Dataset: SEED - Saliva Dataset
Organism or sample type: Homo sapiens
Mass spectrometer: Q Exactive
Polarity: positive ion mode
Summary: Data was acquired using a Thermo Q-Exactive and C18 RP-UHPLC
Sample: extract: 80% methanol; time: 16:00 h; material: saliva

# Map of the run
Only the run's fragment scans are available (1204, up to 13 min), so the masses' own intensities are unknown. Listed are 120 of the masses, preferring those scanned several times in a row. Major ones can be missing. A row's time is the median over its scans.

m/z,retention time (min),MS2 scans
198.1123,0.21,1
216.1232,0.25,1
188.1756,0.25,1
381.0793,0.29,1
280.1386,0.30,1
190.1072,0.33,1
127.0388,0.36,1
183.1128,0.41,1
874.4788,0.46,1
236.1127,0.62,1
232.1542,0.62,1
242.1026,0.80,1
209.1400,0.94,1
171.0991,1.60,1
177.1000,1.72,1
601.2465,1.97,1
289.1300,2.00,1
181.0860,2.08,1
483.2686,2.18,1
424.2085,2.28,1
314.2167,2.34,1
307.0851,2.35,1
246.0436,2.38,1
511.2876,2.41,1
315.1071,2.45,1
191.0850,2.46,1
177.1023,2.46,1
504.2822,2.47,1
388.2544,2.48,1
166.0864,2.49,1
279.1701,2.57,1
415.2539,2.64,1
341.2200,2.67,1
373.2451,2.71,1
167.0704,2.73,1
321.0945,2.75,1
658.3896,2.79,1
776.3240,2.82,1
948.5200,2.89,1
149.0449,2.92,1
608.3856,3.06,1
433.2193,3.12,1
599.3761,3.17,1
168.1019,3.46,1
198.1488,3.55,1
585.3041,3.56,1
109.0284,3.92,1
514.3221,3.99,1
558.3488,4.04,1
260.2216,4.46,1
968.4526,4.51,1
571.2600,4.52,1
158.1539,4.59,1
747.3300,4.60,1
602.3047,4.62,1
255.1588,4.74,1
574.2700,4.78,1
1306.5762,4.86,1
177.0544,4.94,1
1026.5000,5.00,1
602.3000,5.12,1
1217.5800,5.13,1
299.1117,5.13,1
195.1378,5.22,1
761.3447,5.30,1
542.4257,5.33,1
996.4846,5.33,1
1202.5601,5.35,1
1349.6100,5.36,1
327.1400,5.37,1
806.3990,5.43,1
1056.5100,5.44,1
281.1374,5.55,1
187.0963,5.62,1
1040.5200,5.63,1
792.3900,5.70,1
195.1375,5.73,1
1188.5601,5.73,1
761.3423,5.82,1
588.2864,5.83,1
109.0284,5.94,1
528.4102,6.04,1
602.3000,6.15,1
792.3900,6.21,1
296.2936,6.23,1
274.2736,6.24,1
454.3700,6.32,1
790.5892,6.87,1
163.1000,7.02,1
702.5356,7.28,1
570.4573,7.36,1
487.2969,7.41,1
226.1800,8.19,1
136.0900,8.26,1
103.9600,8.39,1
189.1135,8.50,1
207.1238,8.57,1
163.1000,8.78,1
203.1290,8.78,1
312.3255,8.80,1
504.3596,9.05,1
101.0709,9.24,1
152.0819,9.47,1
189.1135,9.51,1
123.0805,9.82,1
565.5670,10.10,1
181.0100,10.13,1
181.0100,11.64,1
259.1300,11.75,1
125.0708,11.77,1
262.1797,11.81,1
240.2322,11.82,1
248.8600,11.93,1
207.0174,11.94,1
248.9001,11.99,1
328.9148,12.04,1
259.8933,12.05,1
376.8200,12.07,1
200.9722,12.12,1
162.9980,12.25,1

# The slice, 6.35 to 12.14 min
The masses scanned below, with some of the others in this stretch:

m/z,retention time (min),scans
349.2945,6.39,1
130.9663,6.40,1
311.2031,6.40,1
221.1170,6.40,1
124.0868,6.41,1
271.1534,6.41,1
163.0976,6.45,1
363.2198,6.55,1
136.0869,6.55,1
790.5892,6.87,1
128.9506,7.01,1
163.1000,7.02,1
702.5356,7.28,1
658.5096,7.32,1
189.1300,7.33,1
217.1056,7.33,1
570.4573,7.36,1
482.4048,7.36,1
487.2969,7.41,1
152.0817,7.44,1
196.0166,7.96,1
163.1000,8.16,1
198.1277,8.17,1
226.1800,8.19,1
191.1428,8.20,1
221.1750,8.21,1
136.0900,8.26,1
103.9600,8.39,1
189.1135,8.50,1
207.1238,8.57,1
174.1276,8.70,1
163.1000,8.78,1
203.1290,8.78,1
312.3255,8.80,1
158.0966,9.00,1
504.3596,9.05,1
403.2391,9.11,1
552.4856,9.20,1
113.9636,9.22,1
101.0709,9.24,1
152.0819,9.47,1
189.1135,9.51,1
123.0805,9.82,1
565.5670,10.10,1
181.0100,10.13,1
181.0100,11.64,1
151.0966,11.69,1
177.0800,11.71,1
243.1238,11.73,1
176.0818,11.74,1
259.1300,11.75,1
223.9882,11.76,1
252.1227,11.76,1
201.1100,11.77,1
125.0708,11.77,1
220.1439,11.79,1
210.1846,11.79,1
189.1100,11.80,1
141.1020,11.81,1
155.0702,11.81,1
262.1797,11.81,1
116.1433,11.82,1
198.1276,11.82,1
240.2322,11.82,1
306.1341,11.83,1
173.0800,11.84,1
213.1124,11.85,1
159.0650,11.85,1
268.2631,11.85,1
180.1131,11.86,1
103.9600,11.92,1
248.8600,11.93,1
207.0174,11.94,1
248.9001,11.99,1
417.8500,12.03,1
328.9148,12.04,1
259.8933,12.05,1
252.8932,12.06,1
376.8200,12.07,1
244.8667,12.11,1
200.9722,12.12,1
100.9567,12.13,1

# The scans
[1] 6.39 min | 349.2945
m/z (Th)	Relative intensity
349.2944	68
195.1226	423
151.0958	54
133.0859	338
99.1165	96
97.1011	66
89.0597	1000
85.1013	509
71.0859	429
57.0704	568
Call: [M+H]+ of C19H40O5; probably 2-[2-[2-(2-undecoxyethoxy)ethoxy]ethoxy]ethanol, CCCCCCCCCCCOCCOCCOCCOCCO or a near isomer. Confidence 0.72. Class: Organooxygen compounds.
Assigned peaks: m/z 349.2944 C19H41O5+ precursor | m/z 195.1226 C8H19O5+ loss of C11H22 | m/z 151.0958 C6H15O4+ loss of C13H26O | m/z 99.1165 C7H15+ | m/z 97.1011 C7H13+ | m/z 85.1013 C6H13+ | m/z 71.0859 C5H11+ | m/z 57.0704 C4H9+

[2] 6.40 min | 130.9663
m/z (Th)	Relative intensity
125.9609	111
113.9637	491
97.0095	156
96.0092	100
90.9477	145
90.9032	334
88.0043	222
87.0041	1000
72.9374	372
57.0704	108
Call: Probably not a sample metabolite as such: iron adduct ion, FeC2H5NO2+. Confidence 0.97.

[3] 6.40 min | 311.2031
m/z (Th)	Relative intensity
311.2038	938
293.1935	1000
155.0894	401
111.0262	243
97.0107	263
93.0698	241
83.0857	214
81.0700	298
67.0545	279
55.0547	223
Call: Best ion formula, uncertain: C18H31O2S+. Confidence 0.61.
Assigned peaks: m/z 311.2038 C18H31O2S+ precursor | m/z 293.1935 C18H29OS+ loss of H2O | m/z 155.0894 C9H15S+ loss of C9H16O2 | m/z 111.0262 C6H7S+ | m/z 97.0107 C5H5S+ | m/z 93.0698 C7H9+ | m/z 83.0857 C6H11+ | m/z 81.0700 C6H9+ | m/z 67.0545 C5H7+ | m/z 55.0547 C4H7+

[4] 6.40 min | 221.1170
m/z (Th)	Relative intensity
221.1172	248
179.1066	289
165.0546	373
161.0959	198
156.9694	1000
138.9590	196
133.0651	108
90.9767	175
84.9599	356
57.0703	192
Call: Composition C13H17O3+; not identified further. Some main peaks are unassigned, so the spectrum may be mixed.

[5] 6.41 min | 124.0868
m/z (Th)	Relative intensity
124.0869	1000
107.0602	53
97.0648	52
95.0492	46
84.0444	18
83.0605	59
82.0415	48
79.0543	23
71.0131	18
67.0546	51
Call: Composition C6H10N3+; not identified further.

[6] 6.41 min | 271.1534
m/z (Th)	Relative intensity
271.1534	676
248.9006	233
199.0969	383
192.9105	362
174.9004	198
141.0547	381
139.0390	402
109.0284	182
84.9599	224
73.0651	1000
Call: By mass alone: 141.0547 C7H9O3+, 139.0390 C7H7O3+, 109.0284 C6H5O2+, 73.0651 C4H9O+. Candidate ion formulas, none certain: C14H23O5+, score 0.26. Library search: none.

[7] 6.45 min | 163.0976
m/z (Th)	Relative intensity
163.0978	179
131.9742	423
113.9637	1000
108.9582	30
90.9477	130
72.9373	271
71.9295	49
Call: Best ion formula, uncertain: C8H11N4+. The call may need more than this one scan. Some main peaks are unassigned, so the spectrum may be mixed.

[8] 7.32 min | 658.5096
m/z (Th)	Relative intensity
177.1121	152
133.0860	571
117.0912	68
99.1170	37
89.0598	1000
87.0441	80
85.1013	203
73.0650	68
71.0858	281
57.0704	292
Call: Tentatively C13-Alcohol-10-ethoxylate, CCCCCCCCCCCCCOCCOCCOCCOCCOCCOCCOCCOCCOCCOCCO or a related isomer (C33H68O11, [M+NH4]+). Confidence 0.53. Class: Organooxygen compounds.
Assigned peaks: m/z 177.1121 C8H17O4+ | m/z 133.0860 C6H13O3+ | m/z 117.0912 C6H13O2+ | m/z 89.0598 C4H9O2+ | m/z 87.0441 C4H7O2+ | m/z 85.1013 C6H13+ | m/z 73.0650 C4H9O+ | m/z 71.0858 C5H11+ | m/z 57.0704 C4H9+
Candidates for C33H68O11 [M+NH4]+, with the chance of each: C13-Alcohol-10-ethoxylate, CCCCCCCCCCCCCOCCOCCOCCOCCOCCOCCOCCOCCOCCOCCO 0.38 | CC(C)CCCCCCCCCCOCCOCCOCCOCCOCCOCCOCCOCCOCCOCCO 0.04 | not listed 0.58

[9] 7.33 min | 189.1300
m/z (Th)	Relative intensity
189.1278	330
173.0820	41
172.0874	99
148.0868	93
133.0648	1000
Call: Likely formula C13H16O ([M+H]+, ion C13H17O+). Confidence 0.79.
Assigned peaks: m/z 189.1278 C13H17O+ precursor | m/z 133.0648 C9H9O+ loss of C4H8

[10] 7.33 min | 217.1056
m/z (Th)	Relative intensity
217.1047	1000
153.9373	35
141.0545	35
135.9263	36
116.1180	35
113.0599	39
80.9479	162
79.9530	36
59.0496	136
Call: Likely inorganic or metal-containing ion. This scan alone may not settle the call. Confidence 0.73.

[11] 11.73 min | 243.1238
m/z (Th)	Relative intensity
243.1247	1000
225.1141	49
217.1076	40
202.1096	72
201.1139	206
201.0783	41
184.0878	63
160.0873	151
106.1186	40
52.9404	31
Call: Best ion formula, uncertain: C13H15N4O+. Confidence 0.68.
Assigned peaks: m/z 243.1247 C13H15N4O+ precursor | m/z 225.1141 C13H13N4+ loss of H2O | m/z 217.1076 C11H13N4O+ loss of C2H2 | m/z 202.1096 C12H14N2O+• | m/z 201.1139 C11H13N4+ loss of C2H2O | m/z 184.0878 C11H10N3+ loss of C2H5NO | m/z 160.0873 C9H10N3+ loss of C4H5NO

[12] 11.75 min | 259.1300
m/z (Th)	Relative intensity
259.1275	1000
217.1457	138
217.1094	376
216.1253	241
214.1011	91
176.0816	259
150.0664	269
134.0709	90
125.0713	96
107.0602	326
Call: Losses from the precursor: HNCO to 216.1253. By mass alone: 134.0709 C7H8N3+, 125.0713 C6H9N2O+, 107.0602 C6H7N2+. No confident formula. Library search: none.

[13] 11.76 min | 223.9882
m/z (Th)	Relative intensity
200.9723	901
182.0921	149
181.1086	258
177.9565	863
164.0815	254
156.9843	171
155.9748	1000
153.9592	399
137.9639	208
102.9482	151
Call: Likely inorganic or metal-containing ion. Confidence 0.80.

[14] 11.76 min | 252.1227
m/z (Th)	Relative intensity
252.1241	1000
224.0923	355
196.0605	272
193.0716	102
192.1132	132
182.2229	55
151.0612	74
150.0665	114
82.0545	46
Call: Tentatively CCOC(=O)c1cc(C(=O)OCC)c(C)nc1C (C13H17NO4, [M+H]+). This scan alone may not settle the call. Confidence 0.60.
Assigned peaks: m/z 252.1241 C13H18NO4+ precursor | m/z 224.0923 C11H14NO4+ loss of C2H4 | m/z 196.0605 C9H10NO4+ loss of C4H8
Candidates for C13H17NO4 [M+H]+, with the chance of each: CCOC(=O)c1cc(C(=O)OCC)c(C)nc1C 0.60 | not listed 0.40

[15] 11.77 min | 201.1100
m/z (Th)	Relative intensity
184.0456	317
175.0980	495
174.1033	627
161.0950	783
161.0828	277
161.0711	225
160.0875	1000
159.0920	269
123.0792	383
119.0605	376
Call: By mass alone: 119.0605 C7H7N2+. No confident formula. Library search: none.

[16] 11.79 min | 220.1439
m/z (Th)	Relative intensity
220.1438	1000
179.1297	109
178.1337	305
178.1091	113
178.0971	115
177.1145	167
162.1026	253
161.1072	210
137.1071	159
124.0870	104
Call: Likely formula C12H17N3O ([M+H]+, ion C12H18N3O+). Confidence 0.80.
Assigned peaks: m/z 220.1438 C12H18N3O+ precursor | m/z 179.1297 C11H17NO+• | m/z 178.1337 C10H16N3+ loss of C2H2O | m/z 178.0971 C9H12N3O+ loss of C3H6 | m/z 162.1026 C9H12N3+ loss of C3H6O | m/z 161.1072 C10H13N2+ loss of C2H5NO | m/z 137.1071 C8H13N2+ loss of C4H5NO | m/z 124.0870 C6H10N3+ loss of C6H8O

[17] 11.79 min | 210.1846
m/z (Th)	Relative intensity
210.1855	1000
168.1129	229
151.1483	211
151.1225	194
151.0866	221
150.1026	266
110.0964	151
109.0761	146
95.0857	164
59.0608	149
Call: Best ion formula, uncertain: C13H24NO+. This scan alone may not settle the call.

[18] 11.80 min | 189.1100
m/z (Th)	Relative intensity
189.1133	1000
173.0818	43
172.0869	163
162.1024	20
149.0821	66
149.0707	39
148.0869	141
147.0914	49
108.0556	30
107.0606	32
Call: By mass alone: 108.0556 C5H6N3+, 107.0606 C6H7N2+. No confident formula. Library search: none.

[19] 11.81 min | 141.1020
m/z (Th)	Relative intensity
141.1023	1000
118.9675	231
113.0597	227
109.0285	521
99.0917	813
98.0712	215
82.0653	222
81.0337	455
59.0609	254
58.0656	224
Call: Likely formula C7H12N2O ([M+H]+, ion C7H13N2O+). Confidence 0.87.
Assigned peaks: m/z 141.1023 C7H13N2O+ precursor | m/z 99.0917 C5H11N2+ loss of C2H2O | m/z 82.0653 C5H8N+ loss of C2H5NO | m/z 81.0337 C5H5O+ loss of C2H8N2 | m/z 59.0609 C2H7N2+ loss of C5H6O | m/z 58.0656 C3H8N+ loss of C4H5NO

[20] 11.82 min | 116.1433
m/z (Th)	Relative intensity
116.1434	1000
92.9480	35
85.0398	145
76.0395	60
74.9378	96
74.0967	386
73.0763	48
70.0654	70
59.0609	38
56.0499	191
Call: Likely formula C7H17N ([M+H]+, ion C7H18N+).

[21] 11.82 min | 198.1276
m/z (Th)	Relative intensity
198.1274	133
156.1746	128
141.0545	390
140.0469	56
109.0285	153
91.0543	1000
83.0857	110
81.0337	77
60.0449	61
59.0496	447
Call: Composition C14H16N+; not identified further.

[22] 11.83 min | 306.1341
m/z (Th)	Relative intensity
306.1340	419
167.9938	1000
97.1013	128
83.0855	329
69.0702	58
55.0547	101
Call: Best ion formula, uncertain: C17H24NS2+. Confidence 0.51.
Assigned peaks: m/z 306.1340 C17H24NS2+ precursor | m/z 167.9938 C7H6NS2+ loss of C10H18 | m/z 97.1013 C7H13+ | m/z 83.0855 C6H11+ | m/z 69.0702 C5H9+ | m/z 55.0547 C4H7+

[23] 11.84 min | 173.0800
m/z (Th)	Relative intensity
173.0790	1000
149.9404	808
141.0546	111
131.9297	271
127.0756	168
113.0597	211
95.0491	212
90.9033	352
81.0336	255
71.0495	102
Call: Losses from the precursor: CH4O to 141.0546, CH2O2 to 127.0756, C2H4O2 to 113.0597. By mass alone: 141.0546 C7H9O3+, 127.0756 C7H11O2+, 113.0597 C6H9O2+, 95.0491 C6H7O+, 81.0336 C5H5O+, 71.0495 C4H7O+. No confident formula. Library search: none.

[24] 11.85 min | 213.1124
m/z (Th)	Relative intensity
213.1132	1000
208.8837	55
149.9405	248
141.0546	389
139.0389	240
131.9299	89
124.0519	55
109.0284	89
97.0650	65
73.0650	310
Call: Likely formula C11H16O4 ([M+H]+, ion C11H17O4+). Confidence 0.83.
Assigned peaks: m/z 213.1132 C11H17O4+ precursor | m/z 141.0546 C7H9O3+ loss of C4H8O | m/z 139.0389 C7H7O3+ loss of C4H10O | m/z 124.0519 C7H8O2+• | m/z 109.0284 C6H5O2+ loss of C5H12O2 | m/z 97.0650 C6H9O+ loss of C5H8O3 | m/z 73.0650 C4H9O+ loss of C7H8O3

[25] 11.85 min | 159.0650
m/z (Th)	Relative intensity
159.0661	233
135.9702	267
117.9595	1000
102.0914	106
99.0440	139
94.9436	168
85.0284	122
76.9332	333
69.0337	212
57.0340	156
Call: Likely formula C7H10O4 ([M+H]+, ion C7H11O4+).

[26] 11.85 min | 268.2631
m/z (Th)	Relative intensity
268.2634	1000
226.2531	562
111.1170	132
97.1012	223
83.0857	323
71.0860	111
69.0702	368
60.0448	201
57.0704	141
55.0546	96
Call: Best ion formula, uncertain: C17H34NO+. Confidence 0.88.
Assigned peaks: m/z 268.2634 C17H34NO+ precursor | m/z 226.2531 C15H32N+ loss of C2H2O | m/z 111.1170 C8H15+ loss of C9H19NO | m/z 97.1012 C7H13+ loss of C10H21NO | m/z 83.0857 C6H11+ loss of C11H23NO | m/z 71.0860 C5H11+ loss of C12H23NO | m/z 69.0702 C5H9+ loss of C12H25NO | m/z 60.0448 C2H6NO+ | m/z 57.0704 C4H9+ | m/z 55.0546 C4H7+

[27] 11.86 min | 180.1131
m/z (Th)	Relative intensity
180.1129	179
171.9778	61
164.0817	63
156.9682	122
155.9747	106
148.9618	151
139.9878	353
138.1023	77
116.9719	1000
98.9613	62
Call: Composition C9H14N3O+; not identified further. This scan alone may not settle the call. Some main peaks are unassigned, so the spectrum may be mixed.

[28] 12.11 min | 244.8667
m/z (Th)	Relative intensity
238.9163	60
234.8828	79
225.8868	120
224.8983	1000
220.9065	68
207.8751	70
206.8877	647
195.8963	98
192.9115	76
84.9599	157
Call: Likely inorganic or metal-containing ion. Confidence 0.80.

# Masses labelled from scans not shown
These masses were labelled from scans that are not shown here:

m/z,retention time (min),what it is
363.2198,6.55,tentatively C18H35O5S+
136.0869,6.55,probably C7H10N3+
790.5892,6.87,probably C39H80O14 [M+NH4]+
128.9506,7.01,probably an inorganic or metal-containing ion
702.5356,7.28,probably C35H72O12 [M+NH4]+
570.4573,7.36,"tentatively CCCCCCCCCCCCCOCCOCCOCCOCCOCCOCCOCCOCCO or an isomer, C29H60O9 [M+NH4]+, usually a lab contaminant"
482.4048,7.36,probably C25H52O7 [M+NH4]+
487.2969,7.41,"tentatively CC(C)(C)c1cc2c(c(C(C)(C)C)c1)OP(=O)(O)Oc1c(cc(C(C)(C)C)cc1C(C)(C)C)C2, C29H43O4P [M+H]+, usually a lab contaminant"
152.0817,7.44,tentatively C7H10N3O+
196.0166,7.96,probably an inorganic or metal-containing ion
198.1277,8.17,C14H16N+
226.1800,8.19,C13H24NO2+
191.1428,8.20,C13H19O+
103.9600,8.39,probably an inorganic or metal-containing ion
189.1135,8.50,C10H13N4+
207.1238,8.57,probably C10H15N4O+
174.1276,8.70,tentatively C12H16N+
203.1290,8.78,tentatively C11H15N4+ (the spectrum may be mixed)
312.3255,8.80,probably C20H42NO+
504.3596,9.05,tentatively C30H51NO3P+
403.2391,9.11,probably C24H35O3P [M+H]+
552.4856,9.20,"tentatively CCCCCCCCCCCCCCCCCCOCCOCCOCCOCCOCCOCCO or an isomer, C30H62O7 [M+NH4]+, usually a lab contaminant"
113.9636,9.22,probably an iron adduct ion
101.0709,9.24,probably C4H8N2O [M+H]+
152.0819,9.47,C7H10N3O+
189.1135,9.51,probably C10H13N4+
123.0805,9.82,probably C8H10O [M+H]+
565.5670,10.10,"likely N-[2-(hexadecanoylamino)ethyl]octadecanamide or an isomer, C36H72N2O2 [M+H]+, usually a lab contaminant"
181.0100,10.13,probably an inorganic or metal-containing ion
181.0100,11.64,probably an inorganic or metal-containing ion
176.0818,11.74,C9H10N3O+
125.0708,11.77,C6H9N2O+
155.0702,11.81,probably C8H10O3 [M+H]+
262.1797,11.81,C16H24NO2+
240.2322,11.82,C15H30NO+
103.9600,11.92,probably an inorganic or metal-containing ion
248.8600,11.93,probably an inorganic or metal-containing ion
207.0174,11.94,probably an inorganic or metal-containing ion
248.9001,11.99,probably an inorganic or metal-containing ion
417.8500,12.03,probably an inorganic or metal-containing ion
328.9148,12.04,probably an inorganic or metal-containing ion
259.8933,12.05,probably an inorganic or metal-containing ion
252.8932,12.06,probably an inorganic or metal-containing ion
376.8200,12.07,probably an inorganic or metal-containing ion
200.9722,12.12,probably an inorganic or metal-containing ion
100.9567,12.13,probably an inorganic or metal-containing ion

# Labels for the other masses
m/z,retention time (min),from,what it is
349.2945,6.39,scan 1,"likely 2-[2-[2-(2-undecoxyethoxy)ethoxy]ethoxy]ethanol or an isomer, C19H40O5 [M+H]+, usually a lab contaminant"
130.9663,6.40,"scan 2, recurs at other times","probably an iron adduct ion (perhaps background, or a peak's tail)"
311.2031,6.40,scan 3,tentatively C18H31O2S+
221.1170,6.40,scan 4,probably C13H17O3+ (the spectrum may be mixed)
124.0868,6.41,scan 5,probably C6H10N3+
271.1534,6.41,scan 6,not assigned
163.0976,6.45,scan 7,tentatively C8H11N4+ (the spectrum may be mixed)
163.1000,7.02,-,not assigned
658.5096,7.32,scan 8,"tentatively C13-Alcohol-10-ethoxylate or an isomer, C33H68O11 [M+NH4]+, usually a lab contaminant"
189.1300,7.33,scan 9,probably C13H16O [M+H]+
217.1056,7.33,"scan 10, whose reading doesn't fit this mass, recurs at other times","not assigned (perhaps background, or a peak's tail)"
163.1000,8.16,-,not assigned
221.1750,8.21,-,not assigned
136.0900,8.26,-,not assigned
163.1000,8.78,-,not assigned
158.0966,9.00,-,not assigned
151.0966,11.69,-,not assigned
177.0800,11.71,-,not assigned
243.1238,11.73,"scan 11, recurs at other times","tentatively C13H15N4O+ (perhaps background, or a peak's tail)"
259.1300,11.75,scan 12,not assigned
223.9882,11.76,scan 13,probably an inorganic or metal-containing ion
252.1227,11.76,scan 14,"tentatively CCOC(=O)c1cc(C(=O)OCC)c(C)nc1C, C13H17NO4 [M+H]+"
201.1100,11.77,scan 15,not assigned
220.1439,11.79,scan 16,probably C12H17N3O [M+H]+
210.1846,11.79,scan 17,tentatively C13H24NO+
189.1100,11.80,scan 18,not assigned
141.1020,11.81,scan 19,probably C7H12N2O [M+H]+
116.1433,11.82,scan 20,probably C7H17N [M+H]+
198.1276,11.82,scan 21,probably C14H16N+
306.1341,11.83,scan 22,tentatively C17H24NS2+
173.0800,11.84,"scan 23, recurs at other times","not assigned (perhaps background, or a peak's tail)"
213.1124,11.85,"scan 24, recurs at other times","probably C11H16O4 [M+H]+ (perhaps background, or a peak's tail)"
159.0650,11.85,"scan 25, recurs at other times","probably C7H10O4 [M+H]+ (perhaps background, or a peak's tail)"
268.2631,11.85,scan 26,tentatively C17H34NO+
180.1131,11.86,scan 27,probably C9H14N3O+ (the spectrum may be mixed)
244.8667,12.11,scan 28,probably an inorganic or metal-containing ion